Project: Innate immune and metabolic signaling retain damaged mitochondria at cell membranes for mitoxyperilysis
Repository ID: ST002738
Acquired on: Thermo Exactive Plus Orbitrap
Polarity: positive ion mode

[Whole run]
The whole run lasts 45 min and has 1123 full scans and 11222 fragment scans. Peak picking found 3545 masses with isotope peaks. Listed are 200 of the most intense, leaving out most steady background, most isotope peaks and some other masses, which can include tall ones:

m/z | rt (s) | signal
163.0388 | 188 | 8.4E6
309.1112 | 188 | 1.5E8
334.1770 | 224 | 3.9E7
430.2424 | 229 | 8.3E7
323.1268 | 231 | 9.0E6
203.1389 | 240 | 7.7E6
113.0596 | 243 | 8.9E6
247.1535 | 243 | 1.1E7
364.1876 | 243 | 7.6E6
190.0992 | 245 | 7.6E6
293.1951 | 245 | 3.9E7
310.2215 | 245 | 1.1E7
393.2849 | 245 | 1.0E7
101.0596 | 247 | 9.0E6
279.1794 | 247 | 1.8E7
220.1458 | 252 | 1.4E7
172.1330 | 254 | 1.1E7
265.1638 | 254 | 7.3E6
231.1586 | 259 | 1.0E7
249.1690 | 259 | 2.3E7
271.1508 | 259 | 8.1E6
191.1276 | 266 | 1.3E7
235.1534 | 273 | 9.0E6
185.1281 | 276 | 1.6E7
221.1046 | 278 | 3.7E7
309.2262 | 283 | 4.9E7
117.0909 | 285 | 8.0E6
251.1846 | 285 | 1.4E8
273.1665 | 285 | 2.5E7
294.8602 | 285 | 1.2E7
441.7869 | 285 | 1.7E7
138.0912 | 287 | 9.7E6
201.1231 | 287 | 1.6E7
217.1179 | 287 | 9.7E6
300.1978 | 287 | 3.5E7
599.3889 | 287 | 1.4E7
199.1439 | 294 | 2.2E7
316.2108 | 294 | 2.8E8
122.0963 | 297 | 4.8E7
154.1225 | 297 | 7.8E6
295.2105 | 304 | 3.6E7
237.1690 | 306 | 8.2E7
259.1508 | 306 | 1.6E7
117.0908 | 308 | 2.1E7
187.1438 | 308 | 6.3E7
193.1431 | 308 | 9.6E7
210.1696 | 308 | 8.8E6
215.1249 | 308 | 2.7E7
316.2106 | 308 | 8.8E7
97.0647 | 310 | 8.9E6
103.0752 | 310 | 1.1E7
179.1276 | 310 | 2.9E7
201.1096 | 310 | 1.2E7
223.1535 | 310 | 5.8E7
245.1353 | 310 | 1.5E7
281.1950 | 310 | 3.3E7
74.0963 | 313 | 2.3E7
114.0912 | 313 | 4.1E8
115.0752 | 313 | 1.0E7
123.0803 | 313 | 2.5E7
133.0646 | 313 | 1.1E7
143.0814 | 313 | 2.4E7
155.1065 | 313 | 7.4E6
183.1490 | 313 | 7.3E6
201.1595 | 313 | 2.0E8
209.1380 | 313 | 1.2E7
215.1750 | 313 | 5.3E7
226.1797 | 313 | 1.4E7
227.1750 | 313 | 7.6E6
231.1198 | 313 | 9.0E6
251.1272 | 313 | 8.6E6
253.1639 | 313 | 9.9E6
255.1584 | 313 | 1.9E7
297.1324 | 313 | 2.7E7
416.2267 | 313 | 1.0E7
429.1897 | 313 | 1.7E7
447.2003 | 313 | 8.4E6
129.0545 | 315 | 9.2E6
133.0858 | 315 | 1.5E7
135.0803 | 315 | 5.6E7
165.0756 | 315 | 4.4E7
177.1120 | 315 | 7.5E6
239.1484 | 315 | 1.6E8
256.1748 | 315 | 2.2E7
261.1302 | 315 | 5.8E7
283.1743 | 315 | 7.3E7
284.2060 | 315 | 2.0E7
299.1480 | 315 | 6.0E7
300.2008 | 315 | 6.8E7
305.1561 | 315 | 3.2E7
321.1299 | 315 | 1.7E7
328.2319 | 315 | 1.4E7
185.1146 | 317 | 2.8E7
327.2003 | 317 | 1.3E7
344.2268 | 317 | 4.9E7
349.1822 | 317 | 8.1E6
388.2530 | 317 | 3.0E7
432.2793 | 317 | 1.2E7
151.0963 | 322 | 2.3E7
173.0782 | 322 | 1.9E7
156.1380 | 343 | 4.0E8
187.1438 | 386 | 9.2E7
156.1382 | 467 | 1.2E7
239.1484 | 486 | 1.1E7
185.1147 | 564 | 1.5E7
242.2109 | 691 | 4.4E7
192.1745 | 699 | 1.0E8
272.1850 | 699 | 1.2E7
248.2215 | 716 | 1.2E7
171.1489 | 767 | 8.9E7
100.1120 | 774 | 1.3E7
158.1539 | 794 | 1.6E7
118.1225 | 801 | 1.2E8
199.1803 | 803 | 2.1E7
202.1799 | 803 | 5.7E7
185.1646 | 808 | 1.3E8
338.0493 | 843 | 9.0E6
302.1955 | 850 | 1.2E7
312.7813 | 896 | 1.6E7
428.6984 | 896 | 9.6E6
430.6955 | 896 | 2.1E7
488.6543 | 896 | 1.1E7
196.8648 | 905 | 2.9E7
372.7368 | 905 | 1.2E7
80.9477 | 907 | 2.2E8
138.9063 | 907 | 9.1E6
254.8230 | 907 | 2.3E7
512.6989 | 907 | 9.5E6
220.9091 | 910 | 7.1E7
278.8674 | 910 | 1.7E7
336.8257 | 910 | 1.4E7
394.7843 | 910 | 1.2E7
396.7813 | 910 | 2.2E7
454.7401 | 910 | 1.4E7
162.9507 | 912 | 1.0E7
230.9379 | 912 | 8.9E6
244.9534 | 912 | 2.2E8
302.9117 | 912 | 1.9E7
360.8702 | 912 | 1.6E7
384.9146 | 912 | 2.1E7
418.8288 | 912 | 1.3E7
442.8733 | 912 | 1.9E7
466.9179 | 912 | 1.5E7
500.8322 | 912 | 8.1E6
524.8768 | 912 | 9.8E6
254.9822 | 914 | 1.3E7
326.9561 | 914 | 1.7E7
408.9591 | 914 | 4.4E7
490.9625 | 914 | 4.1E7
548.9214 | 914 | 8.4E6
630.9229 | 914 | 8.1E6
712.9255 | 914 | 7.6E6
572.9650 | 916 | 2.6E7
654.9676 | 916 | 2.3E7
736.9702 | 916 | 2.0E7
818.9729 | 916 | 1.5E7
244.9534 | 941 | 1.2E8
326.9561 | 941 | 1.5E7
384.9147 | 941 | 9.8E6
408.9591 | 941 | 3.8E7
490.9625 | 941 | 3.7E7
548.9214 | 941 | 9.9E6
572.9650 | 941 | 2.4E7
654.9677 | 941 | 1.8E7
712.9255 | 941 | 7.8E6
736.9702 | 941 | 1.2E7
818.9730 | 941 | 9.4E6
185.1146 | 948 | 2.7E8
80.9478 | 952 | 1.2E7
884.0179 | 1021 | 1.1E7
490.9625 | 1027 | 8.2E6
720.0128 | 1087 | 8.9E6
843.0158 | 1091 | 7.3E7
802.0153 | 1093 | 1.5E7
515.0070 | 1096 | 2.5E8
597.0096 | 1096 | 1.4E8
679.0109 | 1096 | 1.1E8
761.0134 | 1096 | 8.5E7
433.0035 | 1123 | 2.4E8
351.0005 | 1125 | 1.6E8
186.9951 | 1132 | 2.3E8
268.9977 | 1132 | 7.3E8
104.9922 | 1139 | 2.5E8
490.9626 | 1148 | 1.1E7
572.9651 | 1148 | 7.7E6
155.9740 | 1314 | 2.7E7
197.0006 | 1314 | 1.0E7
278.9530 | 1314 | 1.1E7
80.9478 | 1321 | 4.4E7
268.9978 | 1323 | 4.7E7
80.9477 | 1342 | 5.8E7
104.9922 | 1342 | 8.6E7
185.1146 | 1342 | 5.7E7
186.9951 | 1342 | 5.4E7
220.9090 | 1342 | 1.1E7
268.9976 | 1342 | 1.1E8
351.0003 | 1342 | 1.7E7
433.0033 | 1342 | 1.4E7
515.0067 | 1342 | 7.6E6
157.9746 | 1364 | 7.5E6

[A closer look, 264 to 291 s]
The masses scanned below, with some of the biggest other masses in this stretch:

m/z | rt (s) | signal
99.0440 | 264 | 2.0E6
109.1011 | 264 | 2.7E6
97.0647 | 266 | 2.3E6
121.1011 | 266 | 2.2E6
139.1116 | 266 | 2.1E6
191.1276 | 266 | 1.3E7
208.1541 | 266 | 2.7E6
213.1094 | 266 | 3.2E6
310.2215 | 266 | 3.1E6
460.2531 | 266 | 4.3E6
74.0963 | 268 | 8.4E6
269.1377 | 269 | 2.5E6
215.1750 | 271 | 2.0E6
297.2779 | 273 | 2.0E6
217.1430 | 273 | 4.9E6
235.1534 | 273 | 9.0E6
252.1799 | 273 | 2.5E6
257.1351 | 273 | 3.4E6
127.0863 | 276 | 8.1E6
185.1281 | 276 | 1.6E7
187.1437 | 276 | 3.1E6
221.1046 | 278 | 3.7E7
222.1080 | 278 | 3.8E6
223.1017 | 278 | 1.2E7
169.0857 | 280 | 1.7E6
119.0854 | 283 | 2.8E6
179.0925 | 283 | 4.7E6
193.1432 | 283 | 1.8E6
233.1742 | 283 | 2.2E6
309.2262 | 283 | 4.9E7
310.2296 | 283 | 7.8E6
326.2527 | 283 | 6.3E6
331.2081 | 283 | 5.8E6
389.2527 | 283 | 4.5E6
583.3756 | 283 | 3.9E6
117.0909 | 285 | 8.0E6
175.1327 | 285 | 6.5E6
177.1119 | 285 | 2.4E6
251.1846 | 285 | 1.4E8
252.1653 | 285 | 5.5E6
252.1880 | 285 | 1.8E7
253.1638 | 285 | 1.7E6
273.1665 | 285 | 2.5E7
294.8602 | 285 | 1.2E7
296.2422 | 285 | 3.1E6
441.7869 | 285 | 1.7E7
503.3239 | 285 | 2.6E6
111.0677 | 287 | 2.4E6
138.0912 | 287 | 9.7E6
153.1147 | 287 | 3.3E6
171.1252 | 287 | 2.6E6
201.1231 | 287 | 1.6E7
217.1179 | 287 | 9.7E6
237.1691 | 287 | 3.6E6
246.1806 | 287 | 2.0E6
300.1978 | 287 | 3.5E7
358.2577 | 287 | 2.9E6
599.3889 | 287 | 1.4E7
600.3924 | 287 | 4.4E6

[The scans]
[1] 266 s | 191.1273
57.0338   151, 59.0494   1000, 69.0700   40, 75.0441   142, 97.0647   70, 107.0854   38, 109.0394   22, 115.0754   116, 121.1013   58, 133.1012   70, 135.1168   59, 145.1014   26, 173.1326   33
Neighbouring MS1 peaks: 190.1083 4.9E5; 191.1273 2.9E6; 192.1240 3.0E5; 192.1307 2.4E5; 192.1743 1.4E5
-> C9H19O4+; most likely C9H18O4 as [M+H]+. No structure assigned.
Annotated peaks: 57.0338 C3H5O+ loss of C6H14O3 | 59.0494 C3H7O+ loss of C6H12O3 | 69.0700 C5H9+ loss of C4H10O4 | 75.0441 C3H7O2+ loss of C6H12O2 | 97.0647 C6H9O+ | 115.0754 C6H11O2+ loss of C3H8O2

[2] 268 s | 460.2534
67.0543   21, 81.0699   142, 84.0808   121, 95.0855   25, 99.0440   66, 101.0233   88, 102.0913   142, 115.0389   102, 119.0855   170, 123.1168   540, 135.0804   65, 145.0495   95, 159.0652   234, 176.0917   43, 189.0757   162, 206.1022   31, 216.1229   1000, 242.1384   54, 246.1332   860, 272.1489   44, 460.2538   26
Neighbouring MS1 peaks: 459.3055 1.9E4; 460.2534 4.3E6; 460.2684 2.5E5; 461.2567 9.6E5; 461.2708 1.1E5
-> C22H38NO9+; most likely C22H37NO9 as [M+H]+. No structure assigned.
Possible structures for C22H37NO9 [M+H]+ (probability): 0.20 COC(=O)CCC(=O)OC1CC(C)(C)N(CCOC(=O)CCC(=O)OCCO)C(C)(C)C1 (in silico) | 0.80 other
Annotated peaks: 81.0699 C6H9+ | 84.0808 C5H10N+ | 99.0440 C5H7O2+ | 101.0233 C4H5O3+ | 102.0913 C5H12NO+ | 115.0389 C5H7O3+ | 119.0855 C9H11+ | 123.1168 C9H15+ | 135.0804 C9H11O+ | 145.0495 C6H9O4+ | 159.0652 C7H11O4+ | 176.0917 C7H14NO4+ | 189.0757 C8H13O5+ | 216.1229 C10H18NO4+ | 242.1384 C12H20NO4+ | 246.1332 C11H20NO5+ | 272.1489 C13H22NO5+ loss of C9H16O4 | 460.2538 C22H38NO9+ (precursor)

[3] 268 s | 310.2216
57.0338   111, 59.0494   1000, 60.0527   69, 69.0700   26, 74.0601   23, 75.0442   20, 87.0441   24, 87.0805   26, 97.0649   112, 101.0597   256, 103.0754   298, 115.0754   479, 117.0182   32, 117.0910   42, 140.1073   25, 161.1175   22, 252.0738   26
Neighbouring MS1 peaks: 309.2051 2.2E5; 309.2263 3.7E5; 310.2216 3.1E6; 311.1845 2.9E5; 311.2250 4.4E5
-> C14H32NO6+; most likely C14H28O6 as [M+NH4]+. No structure assigned.
Annotated peaks: 57.0338 C3H5O+ | 59.0494 C3H7O+ | 97.0649 C6H9O+ | 101.0597 C5H9O2+ | 103.0754 C5H11O2+ | 115.0754 C6H11O2+ | 117.0910 C6H13O2+ loss of C8H19NO4

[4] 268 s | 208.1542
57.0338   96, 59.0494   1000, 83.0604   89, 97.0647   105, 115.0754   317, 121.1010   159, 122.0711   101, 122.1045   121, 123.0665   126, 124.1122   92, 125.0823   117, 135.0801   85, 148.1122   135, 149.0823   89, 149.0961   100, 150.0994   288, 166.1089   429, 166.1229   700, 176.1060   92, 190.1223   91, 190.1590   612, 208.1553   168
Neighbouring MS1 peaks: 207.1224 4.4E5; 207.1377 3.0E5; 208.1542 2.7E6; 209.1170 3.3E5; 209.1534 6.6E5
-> Comes out with scan 1, and together they fit one molecule, C9H18O4, as [M+H]+ there and [M+NH4]+ here. That would make the ion C9H22NO4+.

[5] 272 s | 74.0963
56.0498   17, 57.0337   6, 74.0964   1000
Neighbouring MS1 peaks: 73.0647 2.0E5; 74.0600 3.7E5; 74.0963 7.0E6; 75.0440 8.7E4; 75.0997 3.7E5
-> Ion formula C4H12N+; adduct and structure open.

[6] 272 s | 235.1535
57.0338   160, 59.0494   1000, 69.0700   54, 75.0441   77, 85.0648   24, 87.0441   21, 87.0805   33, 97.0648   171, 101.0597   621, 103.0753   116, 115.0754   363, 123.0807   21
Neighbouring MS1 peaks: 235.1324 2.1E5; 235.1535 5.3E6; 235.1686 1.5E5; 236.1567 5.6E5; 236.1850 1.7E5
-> C11H23O5+; most likely C11H22O5 as [M+H]+. No structure assigned.
Annotated peaks: 57.0338 C3H5O+ loss of C8H18O4 | 59.0494 C3H7O+ loss of C8H16O4 | 69.0700 C5H9+ loss of C6H14O5 | 75.0441 C3H7O2+ loss of C8H16O3 | 97.0648 C6H9O+ | 101.0597 C5H9O2+ loss of C6H14O3 | 103.0753 C5H11O2+ loss of C6H12O3 | 115.0754 C6H11O2+ loss of C5H12O3

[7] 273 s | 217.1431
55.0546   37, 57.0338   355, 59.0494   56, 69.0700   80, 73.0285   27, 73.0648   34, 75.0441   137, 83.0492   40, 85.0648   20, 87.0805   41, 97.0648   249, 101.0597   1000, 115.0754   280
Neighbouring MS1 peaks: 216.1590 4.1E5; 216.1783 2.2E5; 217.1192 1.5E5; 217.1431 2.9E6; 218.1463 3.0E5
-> Comes out with scan 6, and the two masses fit one molecule, C11H22O5, as [M+H]+ there and [M+H-H2O]+ here. So this ion is probably C11H21O4+.
Annotated peaks: 57.0338 C3H5O+ loss of C8H16O3 | 59.0494 C3H7O+ loss of C8H14O3 | 69.0700 C5H9+ loss of C6H12O4 | 75.0441 C3H7O2+ loss of C8H14O2 | 83.0492 C5H7O+ loss of C6H14O3 | 87.0805 C5H11O+ loss of C6H10O3 | 97.0648 C6H9O+ loss of C5H12O3 | 101.0597 C5H9O2+ loss of C6H12O2 | 115.0754 C6H11O2+ loss of C5H10O2

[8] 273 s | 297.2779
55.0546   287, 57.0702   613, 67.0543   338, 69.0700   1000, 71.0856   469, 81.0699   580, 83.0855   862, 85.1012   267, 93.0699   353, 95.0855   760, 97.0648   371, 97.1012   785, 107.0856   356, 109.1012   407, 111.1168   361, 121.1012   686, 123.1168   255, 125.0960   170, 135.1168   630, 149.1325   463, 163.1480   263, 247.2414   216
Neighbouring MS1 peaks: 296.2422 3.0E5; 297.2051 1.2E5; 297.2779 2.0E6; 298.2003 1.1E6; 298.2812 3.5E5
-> Tentatively the lipid FA 18:1 methyl ester (C19H36O2, [M+H]+).
Annotated peaks: 55.0546 C4H7+ | 57.0702 C4H9+ | 67.0543 C5H7+ | 69.0700 C5H9+ | 71.0856 C5H11+ | 81.0699 C6H9+ | 83.0855 C6H11+ | 85.1012 C6H13+ | 93.0699 C7H9+ | 95.0855 C7H11+ | 97.0648 C6H9O+ | 97.1012 C7H13+ | 107.0856 C8H11+ | 109.1012 C8H13+ loss of C11H24O2 | 111.1168 C8H15+ loss of C11H22O2 | 121.1012 C9H13+ | 123.1168 C9H15+ loss of C10H22O2 | 125.0960 C8H13O+ loss of C11H24O | 135.1168 C10H15+ | 149.1325 C11H17+ | 163.1480 C12H19+ | 247.2414 C18H31+

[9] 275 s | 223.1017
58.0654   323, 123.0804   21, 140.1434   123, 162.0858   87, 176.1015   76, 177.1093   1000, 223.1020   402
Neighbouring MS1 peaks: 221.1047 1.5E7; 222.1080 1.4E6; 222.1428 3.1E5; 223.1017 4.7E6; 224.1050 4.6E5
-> By mass alone: 58.0654 C3H8N+. Formula: undetermined. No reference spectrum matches.

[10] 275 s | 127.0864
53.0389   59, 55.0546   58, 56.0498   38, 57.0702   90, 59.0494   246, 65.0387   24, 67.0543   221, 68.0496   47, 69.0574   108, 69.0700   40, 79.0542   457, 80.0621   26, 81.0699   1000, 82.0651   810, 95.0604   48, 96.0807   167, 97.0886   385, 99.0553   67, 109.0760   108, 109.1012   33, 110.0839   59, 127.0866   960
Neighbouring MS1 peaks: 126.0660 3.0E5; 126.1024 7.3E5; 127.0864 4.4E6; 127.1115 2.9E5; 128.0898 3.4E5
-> Ion formula C6H11N2O+; adduct and structure open.

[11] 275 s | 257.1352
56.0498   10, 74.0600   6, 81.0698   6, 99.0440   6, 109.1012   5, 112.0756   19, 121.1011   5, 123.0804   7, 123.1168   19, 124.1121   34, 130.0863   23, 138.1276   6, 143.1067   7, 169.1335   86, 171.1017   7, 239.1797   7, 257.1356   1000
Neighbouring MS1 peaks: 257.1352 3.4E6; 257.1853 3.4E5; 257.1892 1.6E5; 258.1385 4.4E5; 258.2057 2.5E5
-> Elutes with scan 6, and the two masses fit one molecule, C11H22O5, as [M+H]+ there and [M+Na]+ here. So this ion is probably C11H22NaO5+.

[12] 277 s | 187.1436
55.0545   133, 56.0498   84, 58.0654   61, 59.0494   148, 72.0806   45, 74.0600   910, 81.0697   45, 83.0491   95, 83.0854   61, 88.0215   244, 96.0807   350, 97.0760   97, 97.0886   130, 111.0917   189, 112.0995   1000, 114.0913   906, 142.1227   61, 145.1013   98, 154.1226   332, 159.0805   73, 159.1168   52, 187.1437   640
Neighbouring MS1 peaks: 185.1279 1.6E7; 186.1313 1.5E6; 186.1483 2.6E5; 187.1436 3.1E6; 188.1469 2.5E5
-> C9H19N2O2+; most likely C9H18N2O2 as [M+H]+. No structure assigned.
Possible structures for C9H18N2O2 [M+H]+ (probability): 0.25 CC1(C)CC(=NO)CC(C)(C)N1O | 0.11 5-ethyl-3-hydroxy-2,2,4,4-tetramethyl-1-oxidoimidazol-1-ium, CCC1=[N+]([O-])C(C)(C)N(O)C1(C)C | 0.07 3-hydroxy-2,2,4,4,6-pentamethyl-1-oxido-5H-pyrimidin-1-ium, CC1=[N+]([O-])C(C)(C)N(O)C(C)(C)C1 | 0.05 CC1=[N+]([O-])C(C)C(C)N(O)C1(C)C | 0.52 other
Annotated peaks: 55.0545 C4H7+ loss of C5H12N2O2 | 56.0498 C3H6N+ loss of C6H13NO2 | 58.0654 C3H8N+ loss of C6H11NO2 | 59.0494 C3H7O+ loss of C6H12N2O | 72.0806 C4H10N+ loss of C5H9NO2 | 74.0600 C3H8NO+ loss of C6H11NO | 81.0697 C6H9+ loss of C3H10N2O2 | 83.0491 C5H7O+ loss of C4H12N2O | 83.0854 C6H11+ loss of C3H8N2O2 | 96.0807 C6H10N+ loss of C3H9NO2 | 97.0760 C5H9N2+ loss of C4H10O2 | 111.0917 C6H11N2+ loss of C3H8O2 | 114.0913 C6H12NO+ loss of C3H7NO | 142.1227 C8H16NO+ loss of CH3NO | 187.1437 C9H19N2O2+ (precursor)

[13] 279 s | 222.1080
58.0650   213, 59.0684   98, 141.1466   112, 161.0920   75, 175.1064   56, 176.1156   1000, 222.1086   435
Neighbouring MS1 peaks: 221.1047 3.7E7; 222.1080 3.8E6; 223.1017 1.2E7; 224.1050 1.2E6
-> By mass alone: 161.0920 C6H13N2O3+, 58.0650 C3H8N+. Formula candidates: C7H16N3O5+, score 0.31. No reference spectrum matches.

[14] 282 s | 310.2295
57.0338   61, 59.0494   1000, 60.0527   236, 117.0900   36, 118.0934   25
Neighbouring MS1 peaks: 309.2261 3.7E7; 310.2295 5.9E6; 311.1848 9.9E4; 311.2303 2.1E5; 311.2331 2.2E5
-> C15H33O6+; most likely C15H32O6 as [M+H]+. No structure assigned. The selected precursor is its M+1 isotope peak.

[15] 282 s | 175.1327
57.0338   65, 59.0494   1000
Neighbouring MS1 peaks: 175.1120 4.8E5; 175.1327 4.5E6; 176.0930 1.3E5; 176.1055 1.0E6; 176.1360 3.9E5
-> C9H19O3+; most likely C9H18O3 as [M+H]+. No structure assigned.
Annotated peaks: 57.0338 C3H5O+ loss of C6H14O2 | 59.0494 C3H7O+ loss of C6H12O2

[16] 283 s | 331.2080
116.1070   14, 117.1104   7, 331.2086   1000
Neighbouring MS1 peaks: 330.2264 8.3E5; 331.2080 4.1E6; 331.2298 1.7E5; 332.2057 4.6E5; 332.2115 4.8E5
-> Ion formula probably C15H32NaO6+. Another ion of the same compound would help confirm this.

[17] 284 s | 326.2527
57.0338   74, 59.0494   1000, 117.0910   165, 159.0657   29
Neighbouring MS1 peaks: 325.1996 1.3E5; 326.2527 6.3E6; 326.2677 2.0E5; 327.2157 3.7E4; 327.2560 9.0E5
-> Elutes with scan 16, and the two masses fit one molecule, C15H32O6, as [M+Na]+ there and [M+NH4]+ here. The ion is then C15H36NO6+.
Annotated peaks: 57.0338 C3H5O+ | 59.0494 C3H7O+ | 117.0910 C6H13O2+

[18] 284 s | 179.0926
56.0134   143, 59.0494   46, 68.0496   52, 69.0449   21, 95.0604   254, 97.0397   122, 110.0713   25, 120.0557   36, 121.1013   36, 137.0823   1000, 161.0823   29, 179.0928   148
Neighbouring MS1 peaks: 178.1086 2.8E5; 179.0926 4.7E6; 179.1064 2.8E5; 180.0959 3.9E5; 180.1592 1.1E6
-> C8H11N4O+; most likely C8H10N4O as [M+H]+. No structure assigned.
Annotated peaks: 56.0134 C2H2NO+ loss of C6H9N3 | 59.0494 C3H7O+ loss of C5H4N4 | 68.0496 C4H6N+ loss of C4H5N3O | 95.0604 C5H7N2+ loss of C3H4N2O | 97.0397 C4H5N2O+ loss of C4H6N2 | 137.0823 C6H9N4+ loss of C2H2O | 179.0928 C8H11N4O+ (precursor)

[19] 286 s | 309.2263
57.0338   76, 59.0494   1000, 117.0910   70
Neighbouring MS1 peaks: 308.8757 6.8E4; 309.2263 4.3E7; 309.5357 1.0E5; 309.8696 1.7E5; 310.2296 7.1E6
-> Elutes with scan 16, and together they fit one molecule, C15H32O6, as [M+Na]+ there and [M+H]+ here. So this ion is probably C15H33O6+.
Possible structures for C15H32O6 [M+H]+ (probability): 0.28 PPG (5), CC(O)COC(C)COC(C)COC(C)COC(C)CO | 0.08 CC(O)COCC(C)OC(C)COCC(C)OC(C)CO | 0.04 CC(O)COC(C)COCC(C)OCC(C)OCC(C)O | 0.03 OCCCOCCCOCCCOCCCOCCCO | 0.57 other
Annotated peaks: 57.0338 C3H5O+ | 59.0494 C3H7O+ | 117.0910 C6H13O2+ loss of C9H20O4

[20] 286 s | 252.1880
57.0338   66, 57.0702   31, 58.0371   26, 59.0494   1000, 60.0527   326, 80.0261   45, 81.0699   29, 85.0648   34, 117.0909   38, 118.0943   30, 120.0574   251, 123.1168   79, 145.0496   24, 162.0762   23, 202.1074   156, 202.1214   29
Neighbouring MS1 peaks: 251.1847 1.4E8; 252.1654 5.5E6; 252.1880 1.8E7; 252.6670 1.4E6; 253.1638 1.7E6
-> C12H27O5+; most likely C12H26O5 as [M+H]+. No structure assigned. The selected precursor is its M+1 isotope peak.

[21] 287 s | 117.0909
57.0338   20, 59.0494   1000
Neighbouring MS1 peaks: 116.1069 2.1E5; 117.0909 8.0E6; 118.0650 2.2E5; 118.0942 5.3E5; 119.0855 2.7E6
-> Ion formula C6H13O2+; adduct and structure open. May be an in-source fragment.
Annotated peaks: 59.0494 C3H7O+ loss of C3H6O

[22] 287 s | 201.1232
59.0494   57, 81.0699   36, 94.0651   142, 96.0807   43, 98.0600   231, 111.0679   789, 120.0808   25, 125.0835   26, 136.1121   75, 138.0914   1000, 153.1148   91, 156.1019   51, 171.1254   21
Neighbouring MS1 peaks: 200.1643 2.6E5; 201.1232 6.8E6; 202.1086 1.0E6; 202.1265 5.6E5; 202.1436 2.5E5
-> Ion formula probably C9H17N2O3+.
Annotated peaks: 59.0494 C3H7O+ loss of C6H10N2O2 | 94.0651 C6H8N+ loss of C3H9NO3 | 96.0807 C6H10N+ loss of C3H7NO3 | 98.0600 C5H8NO+ loss of C4H9NO2 | 138.0914 C8H12NO+ loss of CH5NO2 | 156.1019 C8H14NO2+ loss of CH3NO

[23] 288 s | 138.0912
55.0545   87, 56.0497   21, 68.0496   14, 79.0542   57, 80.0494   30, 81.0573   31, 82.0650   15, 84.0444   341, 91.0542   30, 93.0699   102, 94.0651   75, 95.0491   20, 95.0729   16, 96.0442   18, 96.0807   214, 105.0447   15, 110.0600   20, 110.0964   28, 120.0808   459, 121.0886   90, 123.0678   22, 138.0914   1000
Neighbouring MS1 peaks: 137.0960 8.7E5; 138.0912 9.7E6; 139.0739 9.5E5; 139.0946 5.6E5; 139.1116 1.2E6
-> Elutes with scan 22, which has this ion among its fragments, so it may be a piece broken off in the ion source. From this scan alone: Ion formula probably C8H12NO+.
Annotated peaks: 55.0545 C4H7+ loss of C4H5NO | 56.0497 C3H6N+ loss of C5H6O | 79.0542 C6H7+ loss of C2H5NO | 80.0494 C5H6N+ loss of C3H6O | 84.0444 C4H6NO+ loss of C4H6 | 91.0542 C7H7+ loss of CH5NO | 93.0699 C7H9+ loss of CH3NO | 94.0651 C6H8N+ loss of C2H4O | 95.0491 C6H7O+ loss of C2H5N | 96.0807 C6H10N+ loss of C2H2O | 110.0600 C6H8NO+ loss of C2H4 | 110.0964 C7H12N+ loss of CO | 120.0808 C8H10N+ loss of H2O | 121.0886 C8H11N+• | 138.0914 C8H12NO+ (precursor)

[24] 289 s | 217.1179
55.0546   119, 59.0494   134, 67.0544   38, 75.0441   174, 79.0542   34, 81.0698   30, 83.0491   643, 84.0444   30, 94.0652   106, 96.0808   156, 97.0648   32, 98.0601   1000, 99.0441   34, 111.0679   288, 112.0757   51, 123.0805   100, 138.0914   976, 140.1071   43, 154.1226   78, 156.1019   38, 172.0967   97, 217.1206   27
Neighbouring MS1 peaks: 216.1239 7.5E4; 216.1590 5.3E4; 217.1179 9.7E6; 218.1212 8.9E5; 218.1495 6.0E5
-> Ion formula probably C9H17N2O4+. This spectrum alone may not be enough to confirm it.
Annotated peaks: 55.0546 C4H7+ loss of C5H10N2O4 | 59.0494 C3H7O+ loss of C6H10N2O3 | 75.0441 C3H7O2+ loss of C6H10N2O2 | 83.0491 C5H7O+ loss of C4H10N2O3 | 94.0652 C6H8N+ loss of C3H9NO4 | 96.0808 C6H10N+ loss of C3H7NO4 | 98.0601 C5H8NO+ loss of C4H9NO3 | 112.0757 C6H10NO+ loss of C3H7NO3 | 123.0805 C8H11O+ loss of CH6N2O3 | 138.0914 C8H12NO+ loss of CH5NO3 | 140.1071 C8H14NO+ loss of CH3NO3 | 172.0967 C8H14NO3+ loss of CH3NO | 217.1206 C9H17N2O4+ (precursor)

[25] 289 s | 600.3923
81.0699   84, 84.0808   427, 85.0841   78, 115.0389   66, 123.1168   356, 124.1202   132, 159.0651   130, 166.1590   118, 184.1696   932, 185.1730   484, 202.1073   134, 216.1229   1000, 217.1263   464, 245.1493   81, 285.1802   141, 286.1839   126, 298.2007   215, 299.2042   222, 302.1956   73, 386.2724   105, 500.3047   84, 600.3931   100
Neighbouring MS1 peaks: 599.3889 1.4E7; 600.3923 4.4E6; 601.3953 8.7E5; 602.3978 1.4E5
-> By mass alone: 166.1590 C11H20N+, 159.0651 C7H11O4+, 123.1168 C9H15+, 115.0389 C5H7O3+, 84.0808 C5H10N+, 81.0699 C6H9+. Possible markers: 84.0808 (lysine or pipecolate immonium). Formula: undetermined. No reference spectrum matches.

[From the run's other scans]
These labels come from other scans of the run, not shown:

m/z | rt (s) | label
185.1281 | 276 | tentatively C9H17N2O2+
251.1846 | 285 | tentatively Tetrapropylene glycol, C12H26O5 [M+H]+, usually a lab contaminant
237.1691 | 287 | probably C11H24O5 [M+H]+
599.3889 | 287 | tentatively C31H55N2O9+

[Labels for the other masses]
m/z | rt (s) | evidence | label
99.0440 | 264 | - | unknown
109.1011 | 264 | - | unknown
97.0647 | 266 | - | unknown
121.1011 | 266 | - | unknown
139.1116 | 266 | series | likely a PEG-type polymer or detergent, one of a series 44.026 Da apart in neutral mass
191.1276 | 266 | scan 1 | probably C9H18O4 [M+H]+, in a PEG-type series, so probably a contaminant
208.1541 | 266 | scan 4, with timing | probably [M+NH4]+ of the molecule that gives 191.1276 (C9H18O4), in a PEG-type series, so probably a contaminant
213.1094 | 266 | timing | probably [M+Na]+ of the molecule that gives 191.1276 (C9H18O4), in a PEG-type series, so probably a contaminant
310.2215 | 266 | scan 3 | probably C14H28O6 [M+NH4]+
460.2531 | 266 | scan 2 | probably C22H37NO9 [M+H]+
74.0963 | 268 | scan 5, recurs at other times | probably C4H12N+ (perhaps background, or a peak's tail)
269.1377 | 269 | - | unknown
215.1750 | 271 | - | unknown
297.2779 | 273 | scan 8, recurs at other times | tentatively FA 18:1 methyl ester, C19H36O2 [M+H]+ (perhaps background, or a peak's tail)
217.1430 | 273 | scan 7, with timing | probably [M+H-H2O]+ of the molecule that gives 235.1534 (C11H22O5), in a PEG-type series, so probably a contaminant
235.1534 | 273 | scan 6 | probably C11H22O5 [M+H]+, in a PEG-type series, so probably a contaminant
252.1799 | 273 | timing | probably [M+NH4]+ of the molecule that gives 235.1534 (C11H22O5), in a PEG-type series, so probably a contaminant
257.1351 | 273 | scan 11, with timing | probably [M+Na]+ of the molecule that gives 235.1534 (C11H22O5), in a PEG-type series, so probably a contaminant
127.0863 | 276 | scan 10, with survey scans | probably an isotope peak of 125.0901, and not the ion that its scan alone suggests
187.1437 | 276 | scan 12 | probably C9H18N2O2 [M+H]+
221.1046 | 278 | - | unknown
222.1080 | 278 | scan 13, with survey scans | probably an isotope peak of 221.1046
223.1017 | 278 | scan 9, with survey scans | probably an isotope peak of 221.1046
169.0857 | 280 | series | likely a PEG-type polymer or detergent, one of a series 44.026 Da apart in neutral mass
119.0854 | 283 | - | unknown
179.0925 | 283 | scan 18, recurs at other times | probably C8H10N4O [M+H]+ (perhaps background, or a peak's tail)
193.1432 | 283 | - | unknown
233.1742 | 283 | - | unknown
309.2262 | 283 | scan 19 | probably C15H32O6 [M+H]+
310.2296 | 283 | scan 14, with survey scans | probably an isotope peak of 309.2262
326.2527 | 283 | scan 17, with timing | probably [M+NH4]+ of the molecule that gives 309.2262 (C15H32O6)
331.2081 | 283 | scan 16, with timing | probably [M+Na]+ of the molecule that gives 309.2262 (C15H32O6)
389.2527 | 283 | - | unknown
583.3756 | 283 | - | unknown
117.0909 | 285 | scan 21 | C6H13O2+, in a PEG-type series, so probably a contaminant
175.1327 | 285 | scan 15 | probably C9H18O3 [M+H]+
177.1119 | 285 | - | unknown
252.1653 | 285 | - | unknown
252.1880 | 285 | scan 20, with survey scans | probably an isotope peak of 251.1846
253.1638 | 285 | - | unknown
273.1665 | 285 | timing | probably [M+Na]+ of the molecule that gives 251.1846 (tentatively Tetrapropylene glycol), usually a lab contaminant
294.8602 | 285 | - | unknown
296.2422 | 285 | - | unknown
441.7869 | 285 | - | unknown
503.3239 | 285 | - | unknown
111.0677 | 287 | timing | probably an in-source fragment of the molecule that gives 201.1231 (tentatively C9H17N2O3+)
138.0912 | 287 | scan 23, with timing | C8H12NO+, probably an in-source fragment of the molecule that gives 201.1231 (tentatively C9H17N2O3+)
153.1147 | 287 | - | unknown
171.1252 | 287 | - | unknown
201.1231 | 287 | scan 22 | tentatively C9H17N2O3+
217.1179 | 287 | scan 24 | tentatively C9H17N2O4+
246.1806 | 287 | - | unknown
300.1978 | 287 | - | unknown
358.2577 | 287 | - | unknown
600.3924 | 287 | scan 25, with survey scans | probably an isotope peak of 599.3889

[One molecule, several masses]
- At 266 s, 3 masses probably come from one molecule, C9H18O4, in a PEG-type series, so probably a contaminant: 191.1276 [M+H]+, 213.1094 [M+Na]+ and 208.1541 [M+NH4]+.
- At 273 s, 4 masses probably come from one molecule, C11H22O5, in a PEG-type series, so probably a contaminant: 235.1534 [M+H]+, 257.1351 [M+Na]+, 252.1799 [M+NH4]+ and 217.1430 [M+H-H2O]+.
- At 283 s, 3 masses probably come from one molecule, C15H32O6: 309.2262 [M+H]+, 331.2081 [M+Na]+ and 326.2527 [M+NH4]+.
- At 285 s, 2 masses probably come from one molecule, tentatively Tetrapropylene glycol (C12H26O5), usually a lab contaminant: 251.1846 [M+H]+ and 273.1665 [M+Na]+.